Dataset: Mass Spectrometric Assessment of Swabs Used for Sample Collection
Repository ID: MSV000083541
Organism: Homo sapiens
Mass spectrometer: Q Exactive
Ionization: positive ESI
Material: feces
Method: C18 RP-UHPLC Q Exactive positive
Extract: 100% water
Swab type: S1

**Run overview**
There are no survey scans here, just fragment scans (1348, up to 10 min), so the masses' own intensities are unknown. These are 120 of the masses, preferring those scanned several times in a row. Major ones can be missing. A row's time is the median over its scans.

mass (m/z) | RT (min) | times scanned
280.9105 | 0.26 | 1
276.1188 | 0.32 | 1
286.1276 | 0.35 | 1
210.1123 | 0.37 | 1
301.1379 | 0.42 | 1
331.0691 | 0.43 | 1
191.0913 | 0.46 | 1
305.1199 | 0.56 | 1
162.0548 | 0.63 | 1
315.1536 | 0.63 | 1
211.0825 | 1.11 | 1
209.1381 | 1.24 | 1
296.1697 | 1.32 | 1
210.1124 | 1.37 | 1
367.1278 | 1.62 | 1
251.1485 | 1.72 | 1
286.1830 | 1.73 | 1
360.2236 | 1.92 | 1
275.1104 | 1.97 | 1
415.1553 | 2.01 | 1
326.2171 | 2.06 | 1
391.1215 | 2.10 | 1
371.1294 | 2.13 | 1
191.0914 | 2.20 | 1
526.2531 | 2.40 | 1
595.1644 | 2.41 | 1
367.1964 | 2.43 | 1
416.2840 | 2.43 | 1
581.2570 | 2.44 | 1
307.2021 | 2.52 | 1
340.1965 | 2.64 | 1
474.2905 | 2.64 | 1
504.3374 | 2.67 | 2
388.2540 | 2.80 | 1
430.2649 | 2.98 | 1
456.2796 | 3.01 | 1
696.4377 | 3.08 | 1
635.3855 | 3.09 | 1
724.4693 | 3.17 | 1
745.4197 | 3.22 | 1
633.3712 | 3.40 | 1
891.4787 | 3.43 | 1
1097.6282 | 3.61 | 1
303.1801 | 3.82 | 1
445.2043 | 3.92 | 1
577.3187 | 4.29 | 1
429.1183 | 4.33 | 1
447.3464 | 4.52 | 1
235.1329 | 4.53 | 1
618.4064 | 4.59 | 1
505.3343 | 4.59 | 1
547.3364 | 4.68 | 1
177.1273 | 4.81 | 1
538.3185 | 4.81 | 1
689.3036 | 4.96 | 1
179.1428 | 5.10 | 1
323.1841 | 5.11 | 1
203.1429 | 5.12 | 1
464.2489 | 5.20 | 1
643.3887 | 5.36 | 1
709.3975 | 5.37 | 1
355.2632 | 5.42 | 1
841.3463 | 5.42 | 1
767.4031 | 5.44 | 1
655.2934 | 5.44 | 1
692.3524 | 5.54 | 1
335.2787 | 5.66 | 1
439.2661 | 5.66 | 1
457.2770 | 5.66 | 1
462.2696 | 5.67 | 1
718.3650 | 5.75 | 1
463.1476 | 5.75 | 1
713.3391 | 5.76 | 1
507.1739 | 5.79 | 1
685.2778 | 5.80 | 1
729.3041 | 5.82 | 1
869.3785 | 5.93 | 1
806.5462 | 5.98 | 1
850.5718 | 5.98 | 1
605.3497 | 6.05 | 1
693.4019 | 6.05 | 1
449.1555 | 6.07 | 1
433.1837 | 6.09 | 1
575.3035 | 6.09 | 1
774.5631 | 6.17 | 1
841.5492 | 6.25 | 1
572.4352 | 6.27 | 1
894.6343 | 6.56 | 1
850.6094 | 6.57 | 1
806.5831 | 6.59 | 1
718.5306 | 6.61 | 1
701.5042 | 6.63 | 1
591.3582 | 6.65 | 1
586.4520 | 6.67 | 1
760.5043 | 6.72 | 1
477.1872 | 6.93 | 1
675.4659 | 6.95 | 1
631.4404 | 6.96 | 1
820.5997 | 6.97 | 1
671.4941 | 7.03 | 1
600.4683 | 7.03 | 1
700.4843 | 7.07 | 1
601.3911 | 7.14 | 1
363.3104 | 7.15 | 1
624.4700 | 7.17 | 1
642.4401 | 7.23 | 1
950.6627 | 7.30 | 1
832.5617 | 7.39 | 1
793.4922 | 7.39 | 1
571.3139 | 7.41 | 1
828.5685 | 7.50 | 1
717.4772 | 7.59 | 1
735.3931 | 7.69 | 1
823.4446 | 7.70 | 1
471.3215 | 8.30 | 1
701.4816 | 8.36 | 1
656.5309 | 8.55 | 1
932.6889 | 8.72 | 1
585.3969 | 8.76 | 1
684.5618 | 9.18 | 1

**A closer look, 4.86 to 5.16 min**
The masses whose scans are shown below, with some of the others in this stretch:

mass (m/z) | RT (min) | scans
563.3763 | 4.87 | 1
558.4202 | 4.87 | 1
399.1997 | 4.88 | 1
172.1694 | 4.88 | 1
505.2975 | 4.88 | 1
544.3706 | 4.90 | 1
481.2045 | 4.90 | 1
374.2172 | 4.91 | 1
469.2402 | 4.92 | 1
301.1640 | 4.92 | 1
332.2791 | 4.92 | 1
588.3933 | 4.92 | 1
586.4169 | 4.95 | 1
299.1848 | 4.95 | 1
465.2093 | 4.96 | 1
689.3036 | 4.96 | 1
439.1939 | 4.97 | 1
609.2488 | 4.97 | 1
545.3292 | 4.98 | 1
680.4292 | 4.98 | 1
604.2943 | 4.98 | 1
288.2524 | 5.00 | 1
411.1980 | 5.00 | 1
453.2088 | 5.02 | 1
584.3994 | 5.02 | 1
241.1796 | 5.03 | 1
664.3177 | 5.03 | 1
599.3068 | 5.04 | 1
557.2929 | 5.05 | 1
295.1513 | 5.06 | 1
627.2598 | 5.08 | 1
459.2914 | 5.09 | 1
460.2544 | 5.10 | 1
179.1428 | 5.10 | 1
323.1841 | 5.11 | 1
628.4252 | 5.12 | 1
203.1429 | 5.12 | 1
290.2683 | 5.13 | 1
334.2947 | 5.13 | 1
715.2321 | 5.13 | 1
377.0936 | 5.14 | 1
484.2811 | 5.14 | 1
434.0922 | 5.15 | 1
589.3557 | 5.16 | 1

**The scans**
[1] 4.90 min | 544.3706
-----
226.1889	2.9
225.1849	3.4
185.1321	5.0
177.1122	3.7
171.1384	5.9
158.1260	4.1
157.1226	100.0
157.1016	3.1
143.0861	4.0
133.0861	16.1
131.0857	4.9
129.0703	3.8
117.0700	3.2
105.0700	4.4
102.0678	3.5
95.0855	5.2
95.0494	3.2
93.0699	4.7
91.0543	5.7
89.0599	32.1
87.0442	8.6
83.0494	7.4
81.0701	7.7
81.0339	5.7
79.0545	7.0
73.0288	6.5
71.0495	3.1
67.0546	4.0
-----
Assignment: [M+NH4]+ of C25H50O11; best candidate, uncertain: CCCCCCC(=O)OCCOCCOCCOCCOCCOCCOCCOCCOCCO. Confidence 0.61.
Peaks:
- 73.0288 = C3H5O2+
- 79.0545 = C6H7+
- 81.0339 = C5H5O+
- 81.0701 = C6H9+
- 83.0494 = C5H7O+
- 87.0442 = C4H7O2+
- 89.0599 = C4H9O2+
- 91.0543 = C7H7+
- 93.0699 = C7H9+
- 95.0855 = C7H11+
- 105.0700 = C8H9+
- 131.0857 = C10H11+
- 143.0861 = C11H11+
- 157.1226 = C9H17O2+
- 171.1384 = C10H19O2+
- 185.1321 = C14H17+
Chance of each structure for C25H50O11 [M+NH4]+:
- 0.61 CCCCCCC(=O)OCCOCCOCCOCCOCCOCCOCCOCCOCCO
- 0.39 not listed

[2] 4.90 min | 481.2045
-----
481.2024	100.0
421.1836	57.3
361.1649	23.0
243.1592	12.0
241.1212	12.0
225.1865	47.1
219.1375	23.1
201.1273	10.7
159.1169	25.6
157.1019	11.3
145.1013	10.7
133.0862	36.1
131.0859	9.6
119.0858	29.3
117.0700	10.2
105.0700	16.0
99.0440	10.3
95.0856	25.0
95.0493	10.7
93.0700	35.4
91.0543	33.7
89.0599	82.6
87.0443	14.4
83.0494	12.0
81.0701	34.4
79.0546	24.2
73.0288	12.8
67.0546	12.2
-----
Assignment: Likely formula C22H34O10 ([M+Na]+, ion C22H34NaO10+). Confidence 0.94.
Peaks:
- 67.0546 = C5H7+
- 73.0288 = C3H5O2+
- 79.0546 = C6H7+
- 81.0701 = C6H9+
- 83.0494 = C5H7O+
- 87.0443 = C4H7O2+
- 89.0599 = C4H9O2+
- 91.0543 = C7H7+
- 93.0700 = C7H9+
- 95.0493 = C6H7O+
- 95.0856 = C7H11+
- 99.0440 = C5H7O2+
- 105.0700 = C8H9+
- 117.0700 = C9H9+
- 119.0858 = C9H11+
- 131.0859 = C10H11+
- 145.1013 = C11H13+
- 157.1019 = C12H13+
- 159.1169 = C12H15+
- 201.1273 = C14H17O+
- 219.1375 = C14H19O2+
- 243.1592 = C13H23O4+
- 361.1649 = C20H25O6+
- 421.1836 = C20H30NaO8+ loss of C2H4O2
- 481.2024 = C22H34NaO10+ precursor

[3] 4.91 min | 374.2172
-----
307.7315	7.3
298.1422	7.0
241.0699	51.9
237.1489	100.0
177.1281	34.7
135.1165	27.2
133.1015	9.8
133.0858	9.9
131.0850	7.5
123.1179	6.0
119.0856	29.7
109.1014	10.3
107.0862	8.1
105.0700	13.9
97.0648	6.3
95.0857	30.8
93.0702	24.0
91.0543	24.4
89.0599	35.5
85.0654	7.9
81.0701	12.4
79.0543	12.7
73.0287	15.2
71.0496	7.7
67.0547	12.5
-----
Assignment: Likely formula C18H28O7 ([M+NH4]+, ion C18H32NO7+). Confidence 0.97.
Peaks:
- 67.0547 = C5H7+
- 71.0496 = C4H7O+
- 73.0287 = C3H5O2+
- 79.0543 = C6H7+
- 81.0701 = C6H9+
- 85.0654 = C5H9O+
- 89.0599 = C4H9O2+
- 91.0543 = C7H7+
- 93.0702 = C7H9+
- 95.0857 = C7H11+
- 97.0648 = C6H9O+
- 105.0700 = C8H9+
- 107.0862 = C8H11+
- 109.1014 = C8H13+
- 119.0856 = C9H11+
- 123.1179 = C9H15+
- 131.0850 = C10H11+
- 135.1165 = C10H15+
- 177.1281 = C12H17O+
- 237.1489 = C14H21O3+

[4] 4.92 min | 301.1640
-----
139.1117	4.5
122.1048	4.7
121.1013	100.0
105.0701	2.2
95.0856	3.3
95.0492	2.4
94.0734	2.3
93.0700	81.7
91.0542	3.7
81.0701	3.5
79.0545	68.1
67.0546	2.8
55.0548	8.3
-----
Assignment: Likely formula C15H24O6 ([M+H]+, ion C15H25O6+). Confidence 0.90.
Peaks:
- 55.0548 = C4H7+
- 79.0545 = C6H7+
- 93.0700 = C7H9+
- 121.1013 = C9H13+
- 139.1117 = C9H15O+

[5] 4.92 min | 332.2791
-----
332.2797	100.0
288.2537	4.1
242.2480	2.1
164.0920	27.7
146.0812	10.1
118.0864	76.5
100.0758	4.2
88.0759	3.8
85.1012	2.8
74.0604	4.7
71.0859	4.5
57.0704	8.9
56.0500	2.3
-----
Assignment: The ion is C18H38NO4+. Confidence 0.99.
Peaks:
- 57.0704 = C4H9+
- 71.0859 = C5H11+
- 74.0604 = C3H8NO+
- 88.0759 = C4H10NO+
- 100.0758 = C5H10NO+
- 118.0864 = C5H12NO2+
- 146.0812 = C6H12NO3+
- 164.0920 = C6H14NO4+
- 288.2537 = C16H34NO3+ loss of C2H4O
- 332.2797 = C18H38NO4+ precursor

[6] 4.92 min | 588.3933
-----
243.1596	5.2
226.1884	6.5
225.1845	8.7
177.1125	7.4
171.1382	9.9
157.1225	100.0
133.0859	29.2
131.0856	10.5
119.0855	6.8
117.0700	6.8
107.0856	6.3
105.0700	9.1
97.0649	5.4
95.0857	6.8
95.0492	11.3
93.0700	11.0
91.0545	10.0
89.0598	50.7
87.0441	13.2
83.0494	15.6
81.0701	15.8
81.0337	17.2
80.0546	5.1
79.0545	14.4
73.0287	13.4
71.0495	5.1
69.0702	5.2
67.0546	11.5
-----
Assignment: Likely formula C27H54O12 ([M+NH4]+, ion C27H58NO12+). Confidence 0.97.
Peaks:
- 67.0546 = C5H7+
- 69.0702 = C5H9+
- 71.0495 = C4H7O+
- 73.0287 = C3H5O2+
- 79.0545 = C6H7+
- 81.0337 = C5H5O+
- 81.0701 = C6H9+
- 83.0494 = C5H7O+
- 87.0441 = C4H7O2+
- 89.0598 = C4H9O2+
- 91.0545 = C7H7+
- 93.0700 = C7H9+
- 95.0492 = C6H7O+
- 95.0857 = C7H11+
- 97.0649 = C6H9O+
- 105.0700 = C8H9+
- 107.0856 = C8H11+
- 117.0700 = C9H9+
- 119.0855 = C9H11+
- 131.0856 = C10H11+
- 157.1225 = C9H17O2+
- 171.1382 = C10H19O2+
- 225.1845 = C14H25O2+
- 243.1596 = C13H23O4+
Chance of each structure for C27H54O12 [M+NH4]+:
- 0.43 CCCCCCC(=O)OCCOCCOCCOCCOCCOCCOCCOCCOCCOCCO
- 0.57 not listed

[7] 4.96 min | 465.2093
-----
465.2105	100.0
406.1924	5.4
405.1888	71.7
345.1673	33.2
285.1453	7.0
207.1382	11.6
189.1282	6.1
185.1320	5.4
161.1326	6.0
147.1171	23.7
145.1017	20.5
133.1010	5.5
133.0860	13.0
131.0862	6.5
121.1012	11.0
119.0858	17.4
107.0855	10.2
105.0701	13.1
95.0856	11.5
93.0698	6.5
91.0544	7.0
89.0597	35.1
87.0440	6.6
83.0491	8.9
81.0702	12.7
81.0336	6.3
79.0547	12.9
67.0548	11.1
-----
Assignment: Likely formula C22H34O9 ([M+Na]+, ion C22H34NaO9+). Confidence 0.94.
Peaks:
- 67.0548 = C5H7+
- 79.0547 = C6H7+
- 81.0336 = C5H5O+
- 81.0702 = C6H9+
- 83.0491 = C5H7O+
- 87.0440 = C4H7O2+
- 89.0597 = C4H9O2+
- 91.0544 = C7H7+
- 93.0698 = C7H9+
- 95.0856 = C7H11+
- 105.0701 = C8H9+
- 107.0855 = C8H11+
- 119.0858 = C9H11+
- 121.1012 = C9H13+
- 131.0862 = C10H11+
- 145.1017 = C11H13+
- 147.1171 = C11H15+
- 161.1326 = C12H17+
- 185.1320 = C14H17+
- 189.1282 = C13H17O+
- 207.1382 = C13H19O2+
- 345.1673 = C18H26NaO5+
- 405.1888 = C20H30NaO7+ loss of C2H4O2
- 465.2105 = C22H34NaO9+ precursor

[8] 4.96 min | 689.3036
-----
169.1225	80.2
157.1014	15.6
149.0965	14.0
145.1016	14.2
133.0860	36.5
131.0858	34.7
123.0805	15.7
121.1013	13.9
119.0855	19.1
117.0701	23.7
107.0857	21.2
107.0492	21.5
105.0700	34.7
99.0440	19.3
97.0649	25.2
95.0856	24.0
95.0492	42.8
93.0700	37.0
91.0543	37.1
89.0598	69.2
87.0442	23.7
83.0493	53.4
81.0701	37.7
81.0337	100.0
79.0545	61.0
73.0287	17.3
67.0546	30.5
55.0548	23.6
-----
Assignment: Small ions: 169.1225 C10H17O2+, 157.1014 C12H13+, 149.0965 C10H13O+, 145.1016 C11H13+, 131.0858 C10H11+, 123.0805 C8H11O+, 121.1013 C9H13+, 119.0855 C9H11+, 117.0701 C9H9+, 107.0857 C8H11+, 107.0492 C7H7O+, 105.0700 C8H9+, 99.0440 C5H7O2+, 97.0649 C6H9O+, 95.0856 C7H11+, 95.0492 C6H7O+, 93.0700 C7H9+, 91.0543 C7H7+, 89.0598 C4H9O2+, 87.0442 C4H7O2+, 83.0493 C5H7O+, 81.0701 C6H9+, 81.0337 C5H5O+, 79.0545 C6H7+, 73.0287 C3H5O2+, 67.0546 C5H7+, 55.0548 C4H7+.

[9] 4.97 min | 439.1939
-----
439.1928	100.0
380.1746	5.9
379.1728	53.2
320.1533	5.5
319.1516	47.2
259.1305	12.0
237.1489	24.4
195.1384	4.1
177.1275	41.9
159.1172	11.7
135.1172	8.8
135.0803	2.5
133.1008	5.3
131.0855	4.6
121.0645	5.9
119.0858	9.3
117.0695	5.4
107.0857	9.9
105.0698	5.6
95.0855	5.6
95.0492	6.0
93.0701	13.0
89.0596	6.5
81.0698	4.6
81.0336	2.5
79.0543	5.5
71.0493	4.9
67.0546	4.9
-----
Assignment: Likely formula C20H32O9 ([M+Na]+, ion C20H32NaO9+). Confidence 0.97. Class: Carboxylic acids and derivatives.
Peaks:
- 67.0546 = C5H7+
- 71.0493 = C4H7O+
- 79.0543 = C6H7+
- 81.0336 = C5H5O+
- 81.0698 = C6H9+
- 89.0596 = C4H9O2+
- 93.0701 = C7H9+
- 95.0492 = C6H7O+
- 95.0855 = C7H11+
- 105.0698 = C8H9+
- 107.0857 = C8H11+
- 117.0695 = C9H9+
- 119.0858 = C9H11+
- 121.0645 = C8H9O+
- 131.0855 = C10H11+
- 135.0803 = C9H11O+
- 135.1172 = C10H15+
- 159.1172 = C12H15+
- 177.1275 = C12H17O+
- 195.1384 = C12H19O2+
- 237.1489 = C14H21O3+
- 259.1305 = C14H20NaO3+
- 319.1516 = C16H24NaO5+
- 379.1728 = C18H28NaO7+ loss of C2H4O2
- 439.1928 = C20H32NaO9+ precursor

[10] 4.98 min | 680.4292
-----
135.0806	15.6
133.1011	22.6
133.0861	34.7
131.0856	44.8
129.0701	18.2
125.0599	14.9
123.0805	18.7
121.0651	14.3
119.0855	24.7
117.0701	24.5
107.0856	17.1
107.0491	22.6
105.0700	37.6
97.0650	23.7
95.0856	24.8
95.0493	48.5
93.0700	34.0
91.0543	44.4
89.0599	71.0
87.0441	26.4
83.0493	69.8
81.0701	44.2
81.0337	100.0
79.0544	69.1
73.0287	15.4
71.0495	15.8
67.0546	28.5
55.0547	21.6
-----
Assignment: Ranked ion formulas (unconfirmed): C37H63NO8P+, score 0.58. Top candidate: [M+H]+ of C37H62NO8P. Assuming C37H63NO8P+: assigned ions: 135.0806 C9H11O+, 131.0856 C10H11+, 129.0701 C10H9+, 125.0599 C7H9O2+, 123.0805 C8H11O+, 121.0651 C8H9O+, 119.0855 C9H11+, 117.0701 C9H9+, 107.0856 C8H11+, 107.0491 C7H7O+, 105.0700 C8H9+, 97.0650 C6H9O+, 95.0856 C7H11+, 95.0493 C6H7O+, 93.0700 C7H9+, 91.0543 C7H7+, 87.0441 C4H7O2+, 83.0493 C5H7O+, 81.0701 C6H9+, 81.0337 C5H5O+, 79.0544 C6H7+, 73.0287 C3H5O2+, 71.0495 C4H7O+, 67.0546 C5H7+, 55.0547 C4H7+.

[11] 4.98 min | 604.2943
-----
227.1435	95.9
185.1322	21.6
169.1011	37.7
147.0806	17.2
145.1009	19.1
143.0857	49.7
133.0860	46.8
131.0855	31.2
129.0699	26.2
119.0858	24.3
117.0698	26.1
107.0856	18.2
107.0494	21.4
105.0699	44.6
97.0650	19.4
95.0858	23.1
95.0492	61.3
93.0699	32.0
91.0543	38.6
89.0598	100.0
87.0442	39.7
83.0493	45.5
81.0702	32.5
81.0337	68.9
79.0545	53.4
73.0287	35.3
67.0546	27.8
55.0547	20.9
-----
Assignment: Likely formula C28H42O13 ([M+NH4]+, ion C28H46NO13+). Confidence 0.94.
Peaks:
- 55.0547 = C4H7+
- 67.0546 = C5H7+
- 73.0287 = C3H5O2+
- 79.0545 = C6H7+
- 81.0337 = C5H5O+
- 81.0702 = C6H9+
- 83.0493 = C5H7O+
- 87.0442 = C4H7O2+
- 89.0598 = C4H9O2+
- 91.0543 = C7H7+
- 93.0699 = C7H9+
- 95.0492 = C6H7O+
- 95.0858 = C7H11+
- 97.0650 = C6H9O+
- 105.0699 = C8H9+
- 107.0494 = C7H7O+
- 107.0856 = C8H11+
- 117.0698 = C9H9+
- 119.0858 = C9H11+
- 129.0699 = C10H9+
- 131.0855 = C10H11+
- 143.0857 = C11H11+
- 145.1009 = C11H13+
- 147.0806 = C10H11O+
- 169.1011 = C13H13+
- 185.1322 = C14H17+
- 227.1435 = C16H19O+

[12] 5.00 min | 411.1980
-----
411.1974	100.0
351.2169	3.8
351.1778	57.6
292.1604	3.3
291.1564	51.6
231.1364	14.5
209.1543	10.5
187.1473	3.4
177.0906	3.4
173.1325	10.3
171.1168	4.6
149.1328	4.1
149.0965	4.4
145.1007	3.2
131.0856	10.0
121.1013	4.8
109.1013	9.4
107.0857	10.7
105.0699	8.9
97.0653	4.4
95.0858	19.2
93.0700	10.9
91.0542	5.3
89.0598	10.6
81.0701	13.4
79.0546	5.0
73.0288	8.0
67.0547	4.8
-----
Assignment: Likely formula C19H32O8 ([M+Na]+, ion C19H32NaO8+). Confidence 0.97.
Peaks:
- 67.0547 = C5H7+
- 73.0288 = C3H5O2+
- 79.0546 = C6H7+
- 81.0701 = C6H9+
- 89.0598 = C4H9O2+
- 91.0542 = C7H7+
- 93.0700 = C7H9+
- 95.0858 = C7H11+
- 97.0653 = C6H9O+
- 105.0699 = C8H9+
- 107.0857 = C8H11+
- 109.1013 = C8H13+
- 121.1013 = C9H13+
- 131.0856 = C10H11+
- 145.1007 = C11H13+
- 149.0965 = C10H13O+
- 149.1328 = C11H17+
- 171.1168 = C13H15+
- 173.1325 = C13H17+
- 177.0906 = C11H13O2+
- 187.1473 = C14H19+
- 209.1543 = C13H21O2+
- 231.1364 = C13H20NaO2+
- 291.1564 = C15H24NaO4+
- 351.1778 = C17H28NaO6+ loss of C2H4O2
- 411.1974 = C19H32NaO8+ precursor

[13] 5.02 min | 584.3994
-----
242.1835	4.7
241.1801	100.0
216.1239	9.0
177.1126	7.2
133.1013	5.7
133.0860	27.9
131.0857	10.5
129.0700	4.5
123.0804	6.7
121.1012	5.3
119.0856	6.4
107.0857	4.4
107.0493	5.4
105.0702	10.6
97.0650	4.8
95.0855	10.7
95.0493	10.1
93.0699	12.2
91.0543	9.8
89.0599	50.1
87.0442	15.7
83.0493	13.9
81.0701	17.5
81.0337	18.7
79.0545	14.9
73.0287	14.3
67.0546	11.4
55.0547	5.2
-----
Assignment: Likely formula C28H54O11 ([M+NH4]+, ion C28H58NO11+). Confidence 0.92.
Peaks:
- 55.0547 = C4H7+
- 67.0546 = C5H7+
- 73.0287 = C3H5O2+
- 79.0545 = C6H7+
- 81.0337 = C5H5O+
- 81.0701 = C6H9+
- 83.0493 = C5H7O+
- 87.0442 = C4H7O2+
- 89.0599 = C4H9O2+
- 91.0543 = C7H7+
- 93.0699 = C7H9+
- 95.0493 = C6H7O+
- 95.0855 = C7H11+
- 97.0650 = C6H9O+
- 105.0702 = C8H9+
- 107.0493 = C7H7O+
- 107.0857 = C8H11+
- 119.0856 = C9H11+
- 121.1012 = C9H13+
- 123.0804 = C8H11O+
- 129.0700 = C10H9+
- 131.0857 = C10H11+
- 216.1239 = C10H18NO4+
- 241.1801 = C14H25O3+

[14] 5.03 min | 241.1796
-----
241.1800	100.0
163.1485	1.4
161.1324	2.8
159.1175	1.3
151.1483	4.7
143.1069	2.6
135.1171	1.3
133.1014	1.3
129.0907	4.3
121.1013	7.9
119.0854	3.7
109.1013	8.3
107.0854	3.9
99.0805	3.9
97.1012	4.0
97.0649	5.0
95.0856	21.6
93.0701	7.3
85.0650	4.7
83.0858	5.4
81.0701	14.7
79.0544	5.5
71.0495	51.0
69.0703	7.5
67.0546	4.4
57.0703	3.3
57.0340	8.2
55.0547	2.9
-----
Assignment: The ion is C14H25O3+. Confidence 0.99.
Peaks:
- 55.0547 = C4H7+
- 57.0340 = C3H5O+
- 57.0703 = C4H9+
- 67.0546 = C5H7+
- 69.0703 = C5H9+
- 71.0495 = C4H7O+
- 79.0544 = C6H7+
- 81.0701 = C6H9+
- 83.0858 = C6H11+
- 85.0650 = C5H9O+
- 93.0701 = C7H9+
- 95.0856 = C7H11+
- 97.0649 = C6H9O+
- 97.1012 = C7H13+
- 99.0805 = C6H11O+
- 107.0854 = C8H11+
- 109.1013 = C8H13+
- 119.0854 = C9H11+
- 121.1013 = C9H13+
- 129.0907 = C7H13O2+
- 143.1069 = C8H15O2+ loss of C6H10O
- 151.1483 = C11H19+ loss of C3H6O3
- 161.1324 = C12H17+
- 241.1800 = C14H25O3+ precursor

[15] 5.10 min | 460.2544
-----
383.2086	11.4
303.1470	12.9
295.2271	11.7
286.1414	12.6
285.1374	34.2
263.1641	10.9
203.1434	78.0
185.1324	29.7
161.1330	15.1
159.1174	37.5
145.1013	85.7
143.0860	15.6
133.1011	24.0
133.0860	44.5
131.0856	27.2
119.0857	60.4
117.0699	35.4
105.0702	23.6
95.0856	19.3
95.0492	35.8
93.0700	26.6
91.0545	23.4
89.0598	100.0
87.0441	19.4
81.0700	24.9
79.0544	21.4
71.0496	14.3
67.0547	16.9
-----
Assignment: Likely formula C22H34O9 ([M+NH4]+, ion C22H38NO9+). Confidence 0.90.
Peaks:
- 67.0547 = C5H7+
- 71.0496 = C4H7O+
- 79.0544 = C6H7+
- 81.0700 = C6H9+
- 87.0441 = C4H7O2+
- 89.0598 = C4H9O2+
- 91.0545 = C7H7+
- 93.0700 = C7H9+
- 95.0492 = C6H7O+
- 95.0856 = C7H11+
- 105.0702 = C8H9+
- 117.0699 = C9H9+
- 119.0857 = C9H11+
- 131.0856 = C10H11+
- 143.0860 = C11H11+
- 145.1013 = C11H13+
- 159.1174 = C12H15+
- 161.1330 = C12H17+
- 185.1324 = C14H17+
- 203.1434 = C14H19O+
- 263.1641 = C16H23O3+
- 295.2271 = C18H31O3+

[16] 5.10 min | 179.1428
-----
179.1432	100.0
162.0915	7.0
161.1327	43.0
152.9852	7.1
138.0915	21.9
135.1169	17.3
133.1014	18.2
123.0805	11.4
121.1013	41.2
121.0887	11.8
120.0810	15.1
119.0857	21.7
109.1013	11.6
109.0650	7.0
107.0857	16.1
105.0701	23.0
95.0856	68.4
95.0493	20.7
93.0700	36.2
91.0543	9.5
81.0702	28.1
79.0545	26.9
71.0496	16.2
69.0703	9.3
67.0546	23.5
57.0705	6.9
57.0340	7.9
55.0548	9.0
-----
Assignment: Level 4: C12H19O+.
Peaks:
- 55.0548 = C4H7+
- 57.0340 = C3H5O+
- 57.0705 = C4H9+
- 67.0546 = C5H7+
- 69.0703 = C5H9+
- 71.0496 = C4H7O+
- 79.0545 = C6H7+
- 81.0702 = C6H9+ loss of C6H10O
- 91.0543 = C7H7+ loss of C5H12O
- 93.0700 = C7H9+ loss of C5H10O
- 95.0493 = C6H7O+ loss of C6H12
- 95.0856 = C7H11+ loss of C5H8O
- 105.0701 = C8H9+ loss of C4H10O
- 107.0857 = C8H11+ loss of C4H8O
- 109.0650 = C7H9O+ loss of C5H10
- 109.1013 = C8H13+ loss of C4H6O
- 119.0857 = C9H11+ loss of C3H8O
- 121.1013 = C9H13+ loss of C3H6O
- 123.0805 = C8H11O+ loss of C4H8
- 135.1169 = C10H15+ loss of C2H4O
- 161.1327 = C12H17+ loss of H2O
- 179.1432 = C12H19O+ precursor

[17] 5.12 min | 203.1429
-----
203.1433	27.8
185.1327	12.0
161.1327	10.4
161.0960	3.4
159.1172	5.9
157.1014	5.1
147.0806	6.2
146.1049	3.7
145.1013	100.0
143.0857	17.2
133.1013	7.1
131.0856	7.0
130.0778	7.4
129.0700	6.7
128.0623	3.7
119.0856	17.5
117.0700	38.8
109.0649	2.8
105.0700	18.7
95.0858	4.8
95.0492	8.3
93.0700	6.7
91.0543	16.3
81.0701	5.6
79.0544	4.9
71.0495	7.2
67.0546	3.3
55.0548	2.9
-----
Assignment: The ion is C14H19O+. Confidence 1.00.
Peaks:
- 71.0495 = C4H7O+
- 79.0544 = C6H7+
- 81.0701 = C6H9+
- 91.0543 = C7H7+
- 93.0700 = C7H9+
- 95.0492 = C6H7O+
- 95.0858 = C7H11+
- 105.0700 = C8H9+ loss of C6H10O
- 117.0700 = C9H9+ loss of C5H10O
- 119.0856 = C9H11+ loss of C5H8O
- 129.0700 = C10H9+ loss of C4H10O
- 131.0856 = C10H11+ loss of C4H8O
- 143.0857 = C11H11+ loss of C3H8O
- 145.1013 = C11H13+ loss of C3H6O
- 147.0806 = C10H11O+ loss of C4H8
- 157.1014 = C12H13+ loss of C2H6O
- 159.1172 = C12H15+ loss of C2H4O
- 161.1327 = C12H17+ loss of C2H2O
- 185.1327 = C14H17+ loss of H2O
- 203.1433 = C14H19O+ precursor

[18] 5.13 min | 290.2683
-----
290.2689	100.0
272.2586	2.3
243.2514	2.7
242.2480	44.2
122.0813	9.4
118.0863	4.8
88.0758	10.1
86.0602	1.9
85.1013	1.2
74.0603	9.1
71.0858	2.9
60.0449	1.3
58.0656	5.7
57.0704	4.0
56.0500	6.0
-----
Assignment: The ion is C16H36NO3+. Confidence 0.99. Class: Organonitrogen compounds.
Peaks:
- 56.0500 = C3H6N+
- 57.0704 = C4H9+
- 58.0656 = C3H8N+
- 71.0858 = C5H11+
- 74.0603 = C3H8NO+
- 86.0602 = C4H8NO+
- 88.0758 = C4H10NO+
- 118.0863 = C5H12NO2+
- 122.0813 = C4H12NO3+
- 242.2480 = C15H32NO+ loss of CH4O2
- 272.2586 = C16H34NO2+ loss of H2O
- 290.2689 = C16H36NO3+ precursor

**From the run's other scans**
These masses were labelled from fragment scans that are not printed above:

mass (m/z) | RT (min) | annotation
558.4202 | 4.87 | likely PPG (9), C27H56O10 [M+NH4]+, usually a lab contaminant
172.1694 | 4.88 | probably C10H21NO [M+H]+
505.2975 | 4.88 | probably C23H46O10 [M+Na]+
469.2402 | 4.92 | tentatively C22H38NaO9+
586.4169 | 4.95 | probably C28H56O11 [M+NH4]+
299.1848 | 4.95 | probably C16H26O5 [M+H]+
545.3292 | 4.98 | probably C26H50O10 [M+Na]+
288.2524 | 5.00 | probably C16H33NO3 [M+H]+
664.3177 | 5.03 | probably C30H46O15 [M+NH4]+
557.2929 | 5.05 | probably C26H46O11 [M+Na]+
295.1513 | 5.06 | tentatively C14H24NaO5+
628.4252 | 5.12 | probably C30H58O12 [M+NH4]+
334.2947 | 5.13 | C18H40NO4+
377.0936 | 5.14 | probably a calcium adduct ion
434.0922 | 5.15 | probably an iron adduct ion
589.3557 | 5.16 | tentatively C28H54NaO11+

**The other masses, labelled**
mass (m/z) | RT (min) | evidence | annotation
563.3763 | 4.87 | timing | probably [M+Na]+ of the molecule that gives 558.4202 (likely PPG (9)), usually a lab contaminant
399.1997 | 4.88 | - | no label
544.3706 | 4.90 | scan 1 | tentatively CCCCCCC(=O)OCCOCCOCCOCCOCCOCCOCCOCCOCCO, C25H50O11 [M+NH4]+, usually a lab contaminant
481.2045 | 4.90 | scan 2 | probably C22H34O10 [M+Na]+
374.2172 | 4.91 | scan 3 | probably C18H28O7 [M+NH4]+
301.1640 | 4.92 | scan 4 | probably C15H24O6 [M+H]+
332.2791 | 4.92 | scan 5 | C18H38NO4+
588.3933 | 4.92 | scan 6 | probably C27H54O12 [M+NH4]+
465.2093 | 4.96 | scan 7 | probably C22H34O9 [M+Na]+
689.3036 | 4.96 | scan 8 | no label
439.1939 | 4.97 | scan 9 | probably C20H32O9 [M+Na]+
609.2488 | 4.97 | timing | probably [M+Na]+ of the molecule that gives 604.2943 (C28H42O13)
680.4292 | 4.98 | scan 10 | no label
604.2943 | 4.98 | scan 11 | probably C28H42O13 [M+NH4]+
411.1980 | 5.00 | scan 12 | probably C19H32O8 [M+Na]+
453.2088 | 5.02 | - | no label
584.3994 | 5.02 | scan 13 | probably C28H54O11 [M+NH4]+
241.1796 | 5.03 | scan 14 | C14H25O3+
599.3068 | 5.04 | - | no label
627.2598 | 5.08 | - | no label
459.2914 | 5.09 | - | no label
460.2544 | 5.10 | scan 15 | probably C22H34O9 [M+NH4]+
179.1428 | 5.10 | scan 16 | C12H19O+
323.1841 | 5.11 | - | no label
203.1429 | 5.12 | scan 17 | C14H19O+
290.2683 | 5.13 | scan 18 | C16H36NO3+
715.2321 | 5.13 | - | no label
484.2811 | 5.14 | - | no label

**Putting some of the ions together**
- At 4.87 min, 2 masses probably come from one molecule, likely PPG (9) (C27H56O10), usually a lab contaminant: 558.4202 [M+NH4]+ and 563.3763 [M+Na]+.
- At 4.98 min, 2 masses probably come from one molecule, C28H42O13: 604.2943 [M+NH4]+ and 609.2488 [M+Na]+.